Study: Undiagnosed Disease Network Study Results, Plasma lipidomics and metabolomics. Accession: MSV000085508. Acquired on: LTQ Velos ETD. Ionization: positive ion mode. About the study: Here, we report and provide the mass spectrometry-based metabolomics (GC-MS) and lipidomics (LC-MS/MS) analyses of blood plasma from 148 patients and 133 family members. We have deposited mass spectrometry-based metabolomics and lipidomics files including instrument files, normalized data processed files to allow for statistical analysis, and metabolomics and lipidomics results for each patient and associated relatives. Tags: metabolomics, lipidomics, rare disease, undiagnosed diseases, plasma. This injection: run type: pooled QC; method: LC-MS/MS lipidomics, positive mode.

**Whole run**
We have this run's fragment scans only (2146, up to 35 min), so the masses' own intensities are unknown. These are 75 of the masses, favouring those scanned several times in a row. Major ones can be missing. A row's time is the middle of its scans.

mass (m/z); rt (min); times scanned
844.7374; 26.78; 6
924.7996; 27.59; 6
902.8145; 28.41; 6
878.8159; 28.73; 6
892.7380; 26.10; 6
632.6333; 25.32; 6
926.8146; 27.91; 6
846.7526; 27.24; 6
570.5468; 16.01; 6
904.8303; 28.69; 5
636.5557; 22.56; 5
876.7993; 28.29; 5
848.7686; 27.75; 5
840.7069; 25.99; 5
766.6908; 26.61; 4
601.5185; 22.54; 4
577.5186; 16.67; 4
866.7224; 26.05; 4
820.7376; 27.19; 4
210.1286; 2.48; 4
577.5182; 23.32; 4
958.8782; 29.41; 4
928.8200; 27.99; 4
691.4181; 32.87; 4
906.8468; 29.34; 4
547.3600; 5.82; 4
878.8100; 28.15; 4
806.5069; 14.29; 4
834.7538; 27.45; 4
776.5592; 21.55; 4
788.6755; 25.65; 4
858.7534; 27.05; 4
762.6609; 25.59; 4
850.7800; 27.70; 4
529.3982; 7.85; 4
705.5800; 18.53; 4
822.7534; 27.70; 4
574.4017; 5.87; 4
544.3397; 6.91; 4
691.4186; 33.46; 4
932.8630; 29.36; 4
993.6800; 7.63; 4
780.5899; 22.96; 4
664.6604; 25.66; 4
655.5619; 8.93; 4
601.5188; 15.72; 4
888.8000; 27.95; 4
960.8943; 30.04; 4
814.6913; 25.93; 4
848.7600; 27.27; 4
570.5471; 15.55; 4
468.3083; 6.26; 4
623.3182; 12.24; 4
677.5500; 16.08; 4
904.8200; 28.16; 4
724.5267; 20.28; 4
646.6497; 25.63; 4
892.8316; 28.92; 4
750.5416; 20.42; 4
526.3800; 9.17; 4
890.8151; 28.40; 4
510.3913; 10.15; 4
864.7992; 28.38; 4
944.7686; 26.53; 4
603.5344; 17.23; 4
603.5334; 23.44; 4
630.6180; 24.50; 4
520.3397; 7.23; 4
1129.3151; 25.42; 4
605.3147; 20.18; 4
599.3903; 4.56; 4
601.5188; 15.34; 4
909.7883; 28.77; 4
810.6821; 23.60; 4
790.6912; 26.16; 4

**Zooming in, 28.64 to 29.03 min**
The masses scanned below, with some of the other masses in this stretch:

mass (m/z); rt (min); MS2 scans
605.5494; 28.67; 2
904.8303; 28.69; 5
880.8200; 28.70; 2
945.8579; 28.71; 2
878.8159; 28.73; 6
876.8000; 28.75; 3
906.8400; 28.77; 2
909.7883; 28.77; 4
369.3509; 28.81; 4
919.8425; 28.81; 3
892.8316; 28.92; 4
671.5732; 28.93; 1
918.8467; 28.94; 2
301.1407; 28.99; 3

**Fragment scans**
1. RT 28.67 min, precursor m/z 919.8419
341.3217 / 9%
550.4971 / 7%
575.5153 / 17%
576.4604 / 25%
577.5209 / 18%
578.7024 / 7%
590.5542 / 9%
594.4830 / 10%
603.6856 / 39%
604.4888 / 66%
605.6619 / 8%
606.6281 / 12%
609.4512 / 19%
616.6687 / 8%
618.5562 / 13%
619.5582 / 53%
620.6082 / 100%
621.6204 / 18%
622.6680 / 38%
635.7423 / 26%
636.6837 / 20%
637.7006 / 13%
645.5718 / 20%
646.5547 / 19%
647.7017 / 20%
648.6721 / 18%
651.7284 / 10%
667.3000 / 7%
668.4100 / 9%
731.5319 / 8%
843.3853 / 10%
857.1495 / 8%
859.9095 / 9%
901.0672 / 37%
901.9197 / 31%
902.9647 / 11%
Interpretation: Ion formula probably C57H111N2O6+. Another ion of the same compound would help confirm this.

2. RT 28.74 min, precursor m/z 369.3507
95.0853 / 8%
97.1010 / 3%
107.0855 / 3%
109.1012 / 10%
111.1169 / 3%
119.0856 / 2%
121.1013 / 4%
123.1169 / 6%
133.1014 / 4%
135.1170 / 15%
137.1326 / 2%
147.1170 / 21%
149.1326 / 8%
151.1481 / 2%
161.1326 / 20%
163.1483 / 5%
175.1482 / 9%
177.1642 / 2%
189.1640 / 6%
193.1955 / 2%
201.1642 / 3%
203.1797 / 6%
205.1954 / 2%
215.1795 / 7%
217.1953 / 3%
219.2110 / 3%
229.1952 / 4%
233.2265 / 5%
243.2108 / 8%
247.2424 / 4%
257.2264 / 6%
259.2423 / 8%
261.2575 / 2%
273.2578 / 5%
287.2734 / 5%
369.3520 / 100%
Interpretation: The ion is C27H45+. Estimated probability 1.00. Class: Steroids and steroid derivatives.
Assigned peaks: m/z 369.3520 C27H45+ precursor; m/z 287.2734 C21H35+ (loss of C6H10); m/z 273.2578 C20H33+ (loss of C7H12); m/z 261.2575 C19H33+; m/z 259.2423 C19H31+; m/z 257.2264 C19H29+; m/z 247.2424 C18H31+; m/z 243.2108 C18H27+; m/z 233.2265 C17H29+; m/z 229.1952 C17H25+; m/z 219.2110 C16H27+; m/z 217.1953 C16H25+; m/z 215.1795 C16H23+; m/z 205.1954 C15H25+; m/z 203.1797 C15H23+; m/z 201.1642 C15H21+; m/z 193.1955 C14H25+; m/z 189.1640 C14H21+; m/z 177.1642 C13H21+; m/z 175.1482 C13H19+; m/z 163.1483 C12H19+; m/z 161.1326 C12H17+; m/z 151.1481 C11H19+; m/z 149.1326 C11H17+; m/z 147.1170 C11H15+; m/z 137.1326 C10H17+; m/z 135.1170 C10H15+; m/z 133.1014 C10H13+; m/z 123.1169 C9H15+; m/z 121.1013 C9H13+; m/z 119.0856 C9H11+; m/z 111.1169 C8H15+; m/z 109.1012 C8H13+; m/z 107.0855 C8H11+; m/z 97.1010 C7H13+; m/z 95.0853 C7H11+

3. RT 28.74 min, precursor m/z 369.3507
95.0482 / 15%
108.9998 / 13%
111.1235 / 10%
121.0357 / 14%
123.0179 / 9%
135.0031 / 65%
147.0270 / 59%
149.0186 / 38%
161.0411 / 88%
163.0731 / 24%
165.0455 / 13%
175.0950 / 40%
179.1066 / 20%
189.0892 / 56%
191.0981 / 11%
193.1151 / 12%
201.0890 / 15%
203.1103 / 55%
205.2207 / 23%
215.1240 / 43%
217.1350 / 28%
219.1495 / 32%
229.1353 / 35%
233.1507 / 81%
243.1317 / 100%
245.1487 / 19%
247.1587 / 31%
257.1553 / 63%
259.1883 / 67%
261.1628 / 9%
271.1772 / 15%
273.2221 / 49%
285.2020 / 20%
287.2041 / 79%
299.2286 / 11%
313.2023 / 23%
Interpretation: The ion is C27H45+. A better scan would help confirm this. Much of the strong signal is not assigned to this ion.

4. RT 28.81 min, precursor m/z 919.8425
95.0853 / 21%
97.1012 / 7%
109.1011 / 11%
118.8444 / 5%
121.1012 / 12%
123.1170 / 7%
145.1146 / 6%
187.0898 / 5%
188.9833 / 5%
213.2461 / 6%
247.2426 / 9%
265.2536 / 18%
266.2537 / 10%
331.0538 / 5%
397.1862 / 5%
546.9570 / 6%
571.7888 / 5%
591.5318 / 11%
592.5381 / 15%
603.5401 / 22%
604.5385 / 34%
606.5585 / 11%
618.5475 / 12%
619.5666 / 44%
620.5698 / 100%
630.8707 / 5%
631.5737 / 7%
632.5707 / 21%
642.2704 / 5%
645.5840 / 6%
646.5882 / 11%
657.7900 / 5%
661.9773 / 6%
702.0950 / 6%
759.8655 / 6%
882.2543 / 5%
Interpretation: Ion formula probably C57H111N2O6+. Another ion of the same compound would help confirm this. Estimated probability 0.89.
Assigned peaks: m/z 759.8655 C54H111+; m/z 645.5840 C42H77O4+; m/z 619.5666 C40H75O4+; m/z 618.5475 C39H72NO4+; m/z 591.5318 C33H71N2O6+; m/z 265.2536 C18H33O+; m/z 247.2426 C18H31+; m/z 123.1170 C9H15+; m/z 121.1012 C9H13+; m/z 109.1011 C8H13+; m/z 97.1012 C7H13+; m/z 95.0853 C7H11+

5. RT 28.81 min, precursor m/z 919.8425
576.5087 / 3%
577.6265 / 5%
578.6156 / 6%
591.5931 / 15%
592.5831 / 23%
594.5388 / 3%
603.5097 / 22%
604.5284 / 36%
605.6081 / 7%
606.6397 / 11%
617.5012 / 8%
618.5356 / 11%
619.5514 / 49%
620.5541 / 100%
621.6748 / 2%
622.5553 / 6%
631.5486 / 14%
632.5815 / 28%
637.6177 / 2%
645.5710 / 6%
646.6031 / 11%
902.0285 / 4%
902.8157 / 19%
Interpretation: Ion formula probably C57H111N2O6+. Another ion of the same compound would help confirm this. Estimated probability 0.85.
Assigned peaks: m/z 902.8157 C57H108NO6+ (loss of NH3); m/z 646.6031 C41H78N2O3+•; m/z 632.5815 C37H78NO6+; m/z 619.5514 C39H73NO4+•; m/z 618.5356 C38H70N2O4+•; m/z 604.5284 C38H70NO4+; m/z 577.6265 C40H81O+

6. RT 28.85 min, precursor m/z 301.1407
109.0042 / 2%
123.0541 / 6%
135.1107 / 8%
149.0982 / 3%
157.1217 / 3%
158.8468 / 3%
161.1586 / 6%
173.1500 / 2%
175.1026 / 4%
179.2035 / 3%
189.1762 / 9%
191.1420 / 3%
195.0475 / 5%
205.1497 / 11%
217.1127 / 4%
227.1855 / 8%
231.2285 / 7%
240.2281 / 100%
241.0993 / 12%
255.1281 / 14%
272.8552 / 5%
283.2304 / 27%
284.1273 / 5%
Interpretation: Ion formula probably C16H22NaO4+. A better scan would help confirm this. Much of the strong signal is not assigned to this ion.

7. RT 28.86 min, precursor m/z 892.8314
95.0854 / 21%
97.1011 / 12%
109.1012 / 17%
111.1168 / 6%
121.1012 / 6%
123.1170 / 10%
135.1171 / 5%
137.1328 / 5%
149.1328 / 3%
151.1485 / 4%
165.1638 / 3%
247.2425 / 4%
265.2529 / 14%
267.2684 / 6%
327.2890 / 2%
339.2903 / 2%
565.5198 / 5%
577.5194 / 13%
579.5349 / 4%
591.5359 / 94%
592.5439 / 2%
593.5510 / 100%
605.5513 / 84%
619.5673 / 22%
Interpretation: triacylglycerol; TG 53:1; C56H106O6; [M+NH4]+.
Assigned peaks: m/z 619.5673 C40H75O4+; m/z 605.5513 C39H73O4+; m/z 593.5510 C38H73O4+; m/z 591.5359 C38H71O4+; m/z 579.5349 C37H71O4+; m/z 577.5194 C37H69O4+; m/z 565.5198 C36H69O4+; m/z 267.2684 C18H35O+; m/z 265.2529 C18H33O+; m/z 247.2425 C18H31+; m/z 137.1328 C10H17+; m/z 135.1171 C10H15+; m/z 123.1170 C9H15+; m/z 121.1012 C9H13+; m/z 111.1168 C8H15+; m/z 109.1012 C8H13+; m/z 97.1011 C7H13+; m/z 95.0854 C7H11+

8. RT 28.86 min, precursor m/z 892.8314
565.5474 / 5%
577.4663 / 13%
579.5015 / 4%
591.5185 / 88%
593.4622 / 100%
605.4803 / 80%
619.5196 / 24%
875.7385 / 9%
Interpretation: The ion is C56H110NO6+. Much of the strong signal is not assigned to this ion.

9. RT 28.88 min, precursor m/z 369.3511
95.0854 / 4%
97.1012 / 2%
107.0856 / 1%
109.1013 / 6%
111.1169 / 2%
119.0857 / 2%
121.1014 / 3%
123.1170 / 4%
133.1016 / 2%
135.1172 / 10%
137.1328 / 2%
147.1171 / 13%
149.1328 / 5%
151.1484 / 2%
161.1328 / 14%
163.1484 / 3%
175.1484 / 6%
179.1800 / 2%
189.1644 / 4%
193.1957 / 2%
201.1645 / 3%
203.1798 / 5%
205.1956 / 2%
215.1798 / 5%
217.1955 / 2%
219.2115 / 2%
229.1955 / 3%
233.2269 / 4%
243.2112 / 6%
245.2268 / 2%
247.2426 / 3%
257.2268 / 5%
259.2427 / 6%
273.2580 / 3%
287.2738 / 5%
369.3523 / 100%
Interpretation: The ion is C27H45+. Estimated probability 1.00. Class: Steroids and steroid derivatives.
Assigned peaks: m/z 369.3523 C27H45+ precursor; m/z 287.2738 C21H35+ (loss of C6H10); m/z 273.2580 C20H33+ (loss of C7H12); m/z 259.2427 C19H31+; m/z 257.2268 C19H29+; m/z 247.2426 C18H31+; m/z 245.2268 C18H29+; m/z 243.2112 C18H27+; m/z 233.2269 C17H29+; m/z 229.1955 C17H25+; m/z 219.2115 C16H27+; m/z 217.1955 C16H25+; m/z 215.1798 C16H23+; m/z 205.1956 C15H25+; m/z 203.1798 C15H23+; m/z 201.1645 C15H21+; m/z 193.1957 C14H25+; m/z 189.1644 C14H21+; m/z 179.1800 C13H23+; m/z 175.1484 C13H19+; m/z 163.1484 C12H19+; m/z 161.1328 C12H17+; m/z 151.1484 C11H19+; m/z 149.1328 C11H17+; m/z 147.1171 C11H15+; m/z 137.1328 C10H17+; m/z 135.1172 C10H15+; m/z 133.1016 C10H13+; m/z 123.1170 C9H15+; m/z 121.1014 C9H13+; m/z 119.0857 C9H11+; m/z 111.1169 C8H15+; m/z 109.1013 C8H13+; m/z 107.0856 C8H11+; m/z 97.1012 C7H13+; m/z 95.0854 C7H11+

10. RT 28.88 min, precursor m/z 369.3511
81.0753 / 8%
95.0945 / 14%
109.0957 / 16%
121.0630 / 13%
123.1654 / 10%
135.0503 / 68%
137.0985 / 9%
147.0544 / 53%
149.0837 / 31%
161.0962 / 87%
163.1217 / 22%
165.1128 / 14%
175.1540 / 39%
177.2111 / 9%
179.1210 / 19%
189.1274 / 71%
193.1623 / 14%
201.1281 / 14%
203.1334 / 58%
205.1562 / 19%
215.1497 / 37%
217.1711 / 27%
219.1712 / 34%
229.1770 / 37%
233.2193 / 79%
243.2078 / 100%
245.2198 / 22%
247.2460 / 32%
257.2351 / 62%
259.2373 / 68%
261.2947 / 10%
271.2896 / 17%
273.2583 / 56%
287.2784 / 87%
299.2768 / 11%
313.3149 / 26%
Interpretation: Ion formula probably C27H45+. A better scan would help confirm this. Much of the strong signal is not assigned to this ion.

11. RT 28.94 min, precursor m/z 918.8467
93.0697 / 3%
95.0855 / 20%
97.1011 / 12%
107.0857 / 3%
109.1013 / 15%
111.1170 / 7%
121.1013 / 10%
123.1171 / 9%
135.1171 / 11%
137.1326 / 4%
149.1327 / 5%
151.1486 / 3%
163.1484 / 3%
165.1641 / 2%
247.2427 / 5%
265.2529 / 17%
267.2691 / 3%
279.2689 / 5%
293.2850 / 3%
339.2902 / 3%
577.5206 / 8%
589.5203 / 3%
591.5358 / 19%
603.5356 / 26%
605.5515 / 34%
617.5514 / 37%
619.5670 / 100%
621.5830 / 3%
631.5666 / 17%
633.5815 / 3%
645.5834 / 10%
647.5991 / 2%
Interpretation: triacylglycerol; TG 55:2; C58H108O6; [M+NH4]+.
Assigned peaks: m/z 645.5834 C42H77O4+; m/z 631.5666 C41H75O4+; m/z 619.5670 C40H75O4+; m/z 617.5514 C40H73O4+; m/z 605.5515 C39H73O4+; m/z 603.5356 C39H71O4+; m/z 591.5358 C38H71O4+; m/z 577.5206 C37H69O4+; m/z 279.2689 C19H35O+; m/z 265.2529 C18H33O+; m/z 247.2427 C18H31+; m/z 149.1327 C11H17+; m/z 135.1171 C10H15+; m/z 123.1171 C9H15+; m/z 121.1013 C9H13+; m/z 111.1170 C8H15+; m/z 109.1013 C8H13+; m/z 97.1011 C7H13+; m/z 95.0855 C7H11+

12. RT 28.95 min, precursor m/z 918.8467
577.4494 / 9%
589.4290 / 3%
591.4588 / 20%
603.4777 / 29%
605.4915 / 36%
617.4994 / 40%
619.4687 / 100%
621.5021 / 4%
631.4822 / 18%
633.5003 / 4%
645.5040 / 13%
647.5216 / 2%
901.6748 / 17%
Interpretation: Ion formula probably C58H112NO6+. Much of the strong signal is not assigned to this ion.

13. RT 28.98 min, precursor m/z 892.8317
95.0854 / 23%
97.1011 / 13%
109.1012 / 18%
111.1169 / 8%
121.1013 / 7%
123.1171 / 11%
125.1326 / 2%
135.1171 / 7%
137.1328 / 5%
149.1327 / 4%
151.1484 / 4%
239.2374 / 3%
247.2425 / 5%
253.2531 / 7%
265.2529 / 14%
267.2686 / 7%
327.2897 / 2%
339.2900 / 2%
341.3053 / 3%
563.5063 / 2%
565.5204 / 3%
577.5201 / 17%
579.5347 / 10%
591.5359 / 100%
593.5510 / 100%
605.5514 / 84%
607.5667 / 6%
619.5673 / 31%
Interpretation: triacylglycerol; TG 53:1; C56H106O6; [M+NH4]+. Sum composition; the individual chains are not resolved.
Assigned peaks: m/z 619.5673 C40H75O4+; m/z 607.5667 C39H75O4+; m/z 605.5514 C39H73O4+; m/z 593.5510 C38H73O4+; m/z 591.5359 C38H71O4+; m/z 579.5347 C37H71O4+; m/z 577.5201 C37H69O4+; m/z 267.2686 C18H35O+; m/z 265.2529 C18H33O+; m/z 253.2531 C17H33O+; m/z 247.2425 C18H31+; m/z 137.1328 C10H17+; m/z 135.1171 C10H15+; m/z 123.1171 C9H15+; m/z 121.1013 C9H13+; m/z 111.1169 C8H15+; m/z 109.1012 C8H13+; m/z 97.1011 C7H13+; m/z 95.0854 C7H11+

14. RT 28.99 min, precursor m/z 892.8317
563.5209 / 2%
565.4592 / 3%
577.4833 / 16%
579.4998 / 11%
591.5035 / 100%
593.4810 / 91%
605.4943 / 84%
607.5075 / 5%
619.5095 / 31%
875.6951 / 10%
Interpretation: The ion is C56H110NO6+. A better scan would help confirm this. Much of the strong signal is not assigned to this ion.

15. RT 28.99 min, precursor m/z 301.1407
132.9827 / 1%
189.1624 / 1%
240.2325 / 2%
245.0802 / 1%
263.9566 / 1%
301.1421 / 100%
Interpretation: Ion formula probably C16H22NaO4+.

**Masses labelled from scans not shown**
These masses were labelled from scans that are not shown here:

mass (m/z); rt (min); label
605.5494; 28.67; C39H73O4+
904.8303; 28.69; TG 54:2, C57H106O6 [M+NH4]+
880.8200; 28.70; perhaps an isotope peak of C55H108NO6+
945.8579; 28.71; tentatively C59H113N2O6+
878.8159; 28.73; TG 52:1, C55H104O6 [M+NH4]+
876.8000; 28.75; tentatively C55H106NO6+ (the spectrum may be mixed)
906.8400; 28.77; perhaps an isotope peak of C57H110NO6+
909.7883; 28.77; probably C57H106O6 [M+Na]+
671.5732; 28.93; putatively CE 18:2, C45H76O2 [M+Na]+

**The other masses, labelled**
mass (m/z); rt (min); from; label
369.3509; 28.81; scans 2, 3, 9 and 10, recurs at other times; C27H45+ (perhaps background, or a peak's tail)
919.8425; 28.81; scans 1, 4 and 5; tentatively C57H111N2O6+
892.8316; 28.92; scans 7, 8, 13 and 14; TG 53:1, C56H106O6 [M+NH4]+
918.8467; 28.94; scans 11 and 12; TG 55:2, C58H108O6 [M+NH4]+
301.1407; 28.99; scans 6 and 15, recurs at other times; tentatively C16H22NaO4+ (the spectrum may be mixed) (perhaps background, or a peak's tail)